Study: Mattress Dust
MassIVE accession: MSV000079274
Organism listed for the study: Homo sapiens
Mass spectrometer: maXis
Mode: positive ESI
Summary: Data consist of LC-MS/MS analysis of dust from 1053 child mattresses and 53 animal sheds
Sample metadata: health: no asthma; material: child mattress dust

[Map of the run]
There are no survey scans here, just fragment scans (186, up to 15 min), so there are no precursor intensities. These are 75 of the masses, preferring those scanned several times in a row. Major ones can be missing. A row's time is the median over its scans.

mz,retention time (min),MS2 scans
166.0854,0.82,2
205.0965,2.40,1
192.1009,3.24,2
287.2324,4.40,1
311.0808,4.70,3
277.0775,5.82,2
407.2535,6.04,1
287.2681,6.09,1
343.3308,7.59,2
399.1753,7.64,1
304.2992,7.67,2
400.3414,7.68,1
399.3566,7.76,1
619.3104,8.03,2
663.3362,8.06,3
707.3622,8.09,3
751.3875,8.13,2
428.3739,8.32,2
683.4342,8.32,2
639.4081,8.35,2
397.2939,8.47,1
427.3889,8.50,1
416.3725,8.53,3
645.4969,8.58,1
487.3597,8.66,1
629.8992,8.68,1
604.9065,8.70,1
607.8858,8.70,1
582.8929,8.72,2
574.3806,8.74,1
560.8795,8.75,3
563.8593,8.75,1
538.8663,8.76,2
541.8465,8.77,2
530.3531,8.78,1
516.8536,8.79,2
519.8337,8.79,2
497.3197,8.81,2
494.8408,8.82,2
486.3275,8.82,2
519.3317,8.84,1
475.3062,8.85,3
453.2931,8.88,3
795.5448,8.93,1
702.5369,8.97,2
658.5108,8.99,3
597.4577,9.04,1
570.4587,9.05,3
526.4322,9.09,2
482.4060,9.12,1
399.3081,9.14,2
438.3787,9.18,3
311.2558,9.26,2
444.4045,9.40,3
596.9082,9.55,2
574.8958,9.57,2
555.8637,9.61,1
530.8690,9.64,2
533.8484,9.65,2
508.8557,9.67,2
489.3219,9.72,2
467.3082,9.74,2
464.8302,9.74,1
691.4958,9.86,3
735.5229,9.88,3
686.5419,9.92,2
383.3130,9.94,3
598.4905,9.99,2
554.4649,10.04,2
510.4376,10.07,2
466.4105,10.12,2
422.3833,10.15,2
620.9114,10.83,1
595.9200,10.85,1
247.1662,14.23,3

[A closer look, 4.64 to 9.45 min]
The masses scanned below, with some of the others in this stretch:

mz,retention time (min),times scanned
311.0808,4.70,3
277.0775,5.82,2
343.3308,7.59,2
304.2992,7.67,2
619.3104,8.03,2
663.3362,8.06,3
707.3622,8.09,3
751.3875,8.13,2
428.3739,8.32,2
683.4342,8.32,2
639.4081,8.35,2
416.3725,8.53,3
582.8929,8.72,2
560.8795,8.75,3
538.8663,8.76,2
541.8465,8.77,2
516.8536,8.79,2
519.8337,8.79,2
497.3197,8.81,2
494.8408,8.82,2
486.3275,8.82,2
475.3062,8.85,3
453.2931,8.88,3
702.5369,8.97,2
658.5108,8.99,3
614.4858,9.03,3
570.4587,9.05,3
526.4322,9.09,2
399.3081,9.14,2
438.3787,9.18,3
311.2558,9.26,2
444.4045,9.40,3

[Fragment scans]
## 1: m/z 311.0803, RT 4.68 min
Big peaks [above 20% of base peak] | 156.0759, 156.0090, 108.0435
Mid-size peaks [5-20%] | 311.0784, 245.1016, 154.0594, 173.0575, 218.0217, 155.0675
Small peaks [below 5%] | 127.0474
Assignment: [M+H]+ of C12H14N4O4S, probably Sulfadimethoxine, COc1cc(NS(=O)(=O)c2ccc(N)cc2)nc(OC)n1. Likely class: Benzene and substituted derivatives.
Chance of each structure for C12H14N4O4S [M+H]+: Sulfadimethoxine, COc1cc(NS(=O)(=O)c2ccc(N)cc2)nc(OC)n1, p=0.77; sulphamoprine, COc1cc(OC)nc(NS(=O)(=O)c2ccc(N)cc2)n1, p=0.09; Sulfadoxine, COc1ncnc(NS(=O)(=O)c2ccc(N)cc2)c1OC, p=0.05; not listed, p=0.09
Peak assignments: 311.0784 C12H15N4O4S+ (precursor); 245.1016 C12H13N4O2+; 156.0759 C6H10N3O2+ (*Nc1cc(OC)nc(OC)n1); 154.0594 C6H8N3O2+ (*Nc1cc(OC)nc(OC)n1); 108.0435 C6H6NO+

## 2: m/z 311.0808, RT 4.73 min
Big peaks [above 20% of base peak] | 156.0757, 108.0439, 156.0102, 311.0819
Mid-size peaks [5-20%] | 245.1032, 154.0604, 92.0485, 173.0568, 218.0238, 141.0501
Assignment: [M+H]+ of C12H14N4O4S, probably Sulfadimethoxine, COc1cc(NS(=O)(=O)c2ccc(N)cc2)nc(OC)n1. Likely class: Benzene and substituted derivatives.
Chance of each structure for C12H14N4O4S [M+H]+: Sulfadimethoxine, COc1cc(NS(=O)(=O)c2ccc(N)cc2)nc(OC)n1, p=0.78; sulphamoprine, COc1cc(OC)nc(NS(=O)(=O)c2ccc(N)cc2)n1, p=0.09; Sulfadoxine, COc1ncnc(NS(=O)(=O)c2ccc(N)cc2)c1OC, p=0.05; not listed, p=0.08
Peak assignments: 311.0819 C12H15N4O4S+ (precursor); 245.1032 C12H13N4O2+; 218.0238 C6H8N3O4S+ (*S(=O)(=O)Nc1cc(OC)nc(OC)n1); 173.0568 C6H9N2O4+; 156.0757 C6H10N3O2+ (*Nc1cc(OC)nc(OC)n1); 156.0102 C6H6NO2S+ (*S(=O)(=O)c1ccc(N)cc1); 154.0604 C6H8N3O2+ (*Nc1cc(OC)nc(OC)n1); 108.0439 C6H6NO+; 92.0485 C6H6N+ (*c1ccc(N)cc1)

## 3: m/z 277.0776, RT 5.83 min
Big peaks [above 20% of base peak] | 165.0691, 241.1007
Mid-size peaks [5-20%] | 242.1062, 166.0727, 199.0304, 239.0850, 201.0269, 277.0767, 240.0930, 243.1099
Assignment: [M+H-H2O]+ of C19H15ClO, probably (2-Chlorophenyl)diphenylmethanol, OC(c1ccccc1)(c1ccccc1)c1ccccc1Cl. Likely class: Triphenyl compounds.
Chance of each structure for C19H15ClO [M+H-H2O]+: (2-Chlorophenyl)diphenylmethanol, OC(c1ccccc1)(c1ccccc1)c1ccccc1Cl, p=0.76; not listed, p=0.24
Peak assignments: 277.0767 C19H14Cl+ (precursor); 241.1007 C19H13+; 199.0304 C13H8Cl+; 165.0691 C13H9+

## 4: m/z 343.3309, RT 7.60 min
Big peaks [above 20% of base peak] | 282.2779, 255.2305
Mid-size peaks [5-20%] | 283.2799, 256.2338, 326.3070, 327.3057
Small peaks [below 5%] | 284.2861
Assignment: C20H43N2O2+; most likely C20H42N2O2 as [M+H]+. No structure assigned.
Peak assignments: 326.3070 C20H40NO2+; 282.2779 C18H36NO+; 255.2305 C16H31O2+

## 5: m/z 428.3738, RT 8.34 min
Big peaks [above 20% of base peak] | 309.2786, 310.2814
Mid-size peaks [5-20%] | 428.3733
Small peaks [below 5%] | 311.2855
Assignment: Tentatively CCCCCCCCC=CCCCCCCCC(=O)OCC[N+](C)(CCO)CCO or a related isomer (C25H50NO4, [M]+).
Peak assignments: 428.3733 C25H50NO4+ (precursor); 309.2786 C20H37O2+

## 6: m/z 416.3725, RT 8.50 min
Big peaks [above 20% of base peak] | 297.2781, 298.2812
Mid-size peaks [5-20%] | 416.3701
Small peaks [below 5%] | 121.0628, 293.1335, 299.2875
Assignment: Best ion formula, uncertain: C24H50NO4+.
Chance of each structure for C24H50NO4 [M]+: CCCCCCCCCCCCCCCCC(=O)OCC[N+](C)(CCO)CCO (in silico), p=0.11; not listed, p=0.89
Peak assignments: 416.3701 C24H50NO4+ (precursor); 297.2781 C19H37O2+

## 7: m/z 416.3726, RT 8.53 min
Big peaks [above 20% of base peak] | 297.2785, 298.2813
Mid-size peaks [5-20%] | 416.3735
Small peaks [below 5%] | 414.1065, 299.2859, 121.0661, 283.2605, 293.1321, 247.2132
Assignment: Best ion formula, uncertain: C24H50NO4+.
Chance of each structure for C24H50NO4 [M]+: CCCCCCCCCCCCCCCCC(=O)OCC[N+](C)(CCO)CCO (in silico), p=0.11; not listed, p=0.89
Peak assignments: 416.3735 C24H50NO4+ (precursor); 297.2785 C19H37O2+

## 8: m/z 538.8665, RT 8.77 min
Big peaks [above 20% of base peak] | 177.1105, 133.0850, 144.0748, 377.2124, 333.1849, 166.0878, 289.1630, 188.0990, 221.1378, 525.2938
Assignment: Small ions: 144.0748 C5H10N3O2+.

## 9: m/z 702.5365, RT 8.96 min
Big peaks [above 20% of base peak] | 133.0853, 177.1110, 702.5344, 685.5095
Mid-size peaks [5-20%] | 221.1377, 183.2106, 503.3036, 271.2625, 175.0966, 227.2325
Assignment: C35H76NO12+; most likely C35H72O12 as [M+NH4]+. No structure assigned. Likely class: Organooxygen compounds.
Chance of each structure for C35H72O12 [M+NH4]+: CCCCCCCCCCCCCOCCOCCOCCOCCOCCOCCOCCOCCOCCOCCOCCO, p=0.32; CC(C)CCCCCCCCCCOCCOCCOCCOCCOCCOCCOCCOCCOCCOCCOCCO, p=0.04; not listed, p=0.64
Peak assignments: 702.5344 C35H76NO12+ (precursor); 685.5095 C35H73O12+; 503.3036 C22H47O12+; 271.2625 C17H35O2+; 221.1377 C10H21O5+; 183.2106 C13H27+; 175.0966 C8H15O4+; 133.0853 C6H13O3+

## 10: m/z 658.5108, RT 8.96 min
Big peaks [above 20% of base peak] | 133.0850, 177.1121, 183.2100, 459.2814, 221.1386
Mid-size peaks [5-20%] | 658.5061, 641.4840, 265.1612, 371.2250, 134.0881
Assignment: C33H72NO11+; most likely C33H68O11 as [M+NH4]+. No structure assigned.
Chance of each structure for C33H68O11 [M+NH4]+: CCCCCCCCCCCC(C)OCCOCCOCCOCCOCCOCCOCCOCCOCCOCCO, p=0.13; C13-Alcohol-10-ethoxylate, CCCCCCCCCCCCCOCCOCCOCCOCCOCCOCCOCCOCCOCCOCCO, p=0.11; not listed, p=0.76
Peak assignments: 658.5061 C33H72NO11+ (precursor); 641.4840 C33H69O11+; 459.2814 C20H43O11+; 371.2250 C16H35O9+; 265.1612 C19H21O+; 221.1386 C10H21O5+; 183.2100 C13H27+; 133.0850 C6H13O3+

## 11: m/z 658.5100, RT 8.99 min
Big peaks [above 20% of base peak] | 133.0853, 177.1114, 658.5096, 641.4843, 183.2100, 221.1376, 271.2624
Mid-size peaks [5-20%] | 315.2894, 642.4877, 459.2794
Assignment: Tentatively C13-Alcohol-10-ethoxylate, CCCCCCCCCCCCCOCCOCCOCCOCCOCCOCCOCCOCCOCCOCCO or a related isomer (C33H68O11, [M+NH4]+). Likely class: Organooxygen compounds.
Chance of each structure for C33H68O11 [M+NH4]+: C13-Alcohol-10-ethoxylate, CCCCCCCCCCCCCOCCOCCOCCOCCOCCOCCOCCOCCOCCOCCO, p=0.41; CC(C)CCCCCCCCCCOCCOCCOCCOCCOCCOCCOCCOCCOCCOCCO, p=0.04; not listed, p=0.55
Peak assignments: 658.5096 C33H72NO11+ (precursor); 641.4843 C33H69O11+; 459.2794 C20H43O11+; 315.2894 C19H39O3+; 271.2624 C17H35O2+; 221.1376 C10H21O5+; 183.2100 C13H27+; 133.0853 C6H13O3+

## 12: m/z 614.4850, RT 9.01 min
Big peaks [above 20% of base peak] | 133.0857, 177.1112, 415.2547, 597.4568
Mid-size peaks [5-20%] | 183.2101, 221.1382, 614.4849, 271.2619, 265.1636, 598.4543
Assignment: Tentatively CCCCCCCCCCCCCOCCOCCOCCOCCOCCOCCOCCOCCOCCO or a related isomer (C31H64O10, [M+NH4]+). Likely class: Organooxygen compounds.
Chance of each structure for C31H64O10 [M+NH4]+: CCCCCCCCCCCCCOCCOCCOCCOCCOCCOCCOCCOCCOCCO, p=0.37; CC(C)CCCCCCCCCCOCCOCCOCCOCCOCCOCCOCCOCCOCCO, p=0.06; CCCCCCCCCCC(C)COCCOCCOCCOCCOCCOCCOCCOCCOCCO, p=0.04; not listed, p=0.53
Peak assignments: 614.4849 C31H68NO10+ (precursor); 598.4543 C30H64NO10+; 597.4568 C31H65O10+; 415.2547 C18H39O10+; 271.2619 C17H35O2+; 265.1636 C12H25O6+; 221.1382 C10H21O5+; 183.2101 C13H27+; 133.0857 C6H13O3+

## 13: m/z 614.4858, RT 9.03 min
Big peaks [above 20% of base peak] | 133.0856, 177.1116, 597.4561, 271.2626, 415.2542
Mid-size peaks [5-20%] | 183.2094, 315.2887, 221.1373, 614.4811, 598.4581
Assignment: Tentatively CCCCCCCCCCCCCOCCOCCOCCOCCOCCOCCOCCOCCOCCO or a related isomer (C31H64O10, [M+NH4]+). Likely class: Organooxygen compounds.
Chance of each structure for C31H64O10 [M+NH4]+: CCCCCCCCCCCCCOCCOCCOCCOCCOCCOCCOCCOCCOCCO, p=0.37; CC(C)CCCCCCCCCCOCCOCCOCCOCCOCCOCCOCCOCCOCCO, p=0.06; CCCCCCCCCCC(C)COCCOCCOCCOCCOCCOCCOCCOCCOCCO, p=0.04; not listed, p=0.53
Peak assignments: 614.4811 C31H68NO10+ (precursor); 597.4561 C31H65O10+; 415.2542 C18H39O10+; 315.2887 C19H39O3+; 271.2626 C17H35O2+; 221.1373 C10H21O5+; 183.2094 C13H27+; 133.0856 C6H13O3+

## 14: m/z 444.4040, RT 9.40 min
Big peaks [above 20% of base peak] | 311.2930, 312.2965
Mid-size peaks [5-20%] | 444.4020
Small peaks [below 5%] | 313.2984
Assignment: Best ion formula, uncertain: C26H54NO4+.
Chance of each structure for C26H54NO4 [M]+: CCCCCCCCCCCCCCCCCC(=O)OCC[N+](C)(C)CCOCCO (in silico), p=0.11; not listed, p=0.89
Peak assignments: 444.4020 C26H54NO4+ (precursor); 311.2930 C20H39O2+

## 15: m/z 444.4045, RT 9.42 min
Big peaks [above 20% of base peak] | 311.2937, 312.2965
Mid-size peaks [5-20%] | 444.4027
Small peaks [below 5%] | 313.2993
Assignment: Best ion formula, uncertain: C26H54NO4+.
Chance of each structure for C26H54NO4 [M]+: CCCCCCCCCCCCCCCCCC(=O)OCC[N+](C)(C)CCOCCO (in silico), p=0.11; not listed, p=0.89
Peak assignments: 444.4027 C26H54NO4+ (precursor); 311.2937 C20H39O2+

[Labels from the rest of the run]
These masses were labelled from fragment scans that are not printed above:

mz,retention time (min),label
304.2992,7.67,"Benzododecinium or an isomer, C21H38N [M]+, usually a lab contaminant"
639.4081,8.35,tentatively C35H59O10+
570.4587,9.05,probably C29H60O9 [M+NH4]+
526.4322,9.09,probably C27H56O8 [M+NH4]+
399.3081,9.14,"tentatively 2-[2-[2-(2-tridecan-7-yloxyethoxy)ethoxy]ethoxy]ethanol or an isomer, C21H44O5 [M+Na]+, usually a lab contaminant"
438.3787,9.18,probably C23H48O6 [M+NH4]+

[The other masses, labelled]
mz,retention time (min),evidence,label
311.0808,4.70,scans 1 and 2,"likely Sulfadimethoxine, C12H14N4O4S [M+H]+, often an added standard"
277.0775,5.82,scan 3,"likely (2-Chlorophenyl)diphenylmethanol, C19H15ClO [M+H-H2O]+"
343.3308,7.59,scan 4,probably C20H42N2O2 [M+H]+
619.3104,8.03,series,"probably an ethoxylated polymer, in a series 44.026 Da apart in neutral mass"
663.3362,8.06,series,"probably an ethoxylated polymer, in a series 44.026 Da apart in neutral mass"
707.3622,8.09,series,"probably an ethoxylated polymer, in a series 44.026 Da apart in neutral mass"
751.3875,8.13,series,"probably an ethoxylated polymer, in a series 44.026 Da apart in neutral mass"
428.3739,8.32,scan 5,"tentatively CCCCCCCCC=CCCCCCCCC(=O)OCC[N+](C)(CCO)CCO or an isomer, C25H50NO4 [M]+, usually a lab contaminant"
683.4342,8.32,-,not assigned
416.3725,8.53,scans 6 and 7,tentatively C24H50NO4+
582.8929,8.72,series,"probably an ethoxylated polymer, in a series 44.026 Da apart in neutral mass"
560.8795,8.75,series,"probably an ethoxylated polymer, in a series 44.026 Da apart in neutral mass"
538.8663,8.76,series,"probably an ethoxylated polymer, in a series 44.026 Da apart in neutral mass"
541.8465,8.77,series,"probably an ethoxylated polymer, in a series 44.026 Da apart in neutral mass"
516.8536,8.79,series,"probably an ethoxylated polymer, in a series 44.026 Da apart in neutral mass"
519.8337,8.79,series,"probably an ethoxylated polymer, in a series 44.026 Da apart in neutral mass"
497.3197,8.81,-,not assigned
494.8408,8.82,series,"probably an ethoxylated polymer, in a series 44.026 Da apart in neutral mass"
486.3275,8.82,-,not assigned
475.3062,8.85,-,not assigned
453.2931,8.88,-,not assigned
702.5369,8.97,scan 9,probably C35H72O12 [M+NH4]+
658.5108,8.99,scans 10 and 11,"tentatively C13-Alcohol-10-ethoxylate or an isomer, C33H68O11 [M+NH4]+, usually a lab contaminant"
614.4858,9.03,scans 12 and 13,"tentatively CCCCCCCCCCCCCOCCOCCOCCOCCOCCOCCOCCOCCOCCO or an isomer, C31H64O10 [M+NH4]+, usually a lab contaminant"
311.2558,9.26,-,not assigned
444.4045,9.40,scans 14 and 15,tentatively C26H54NO4+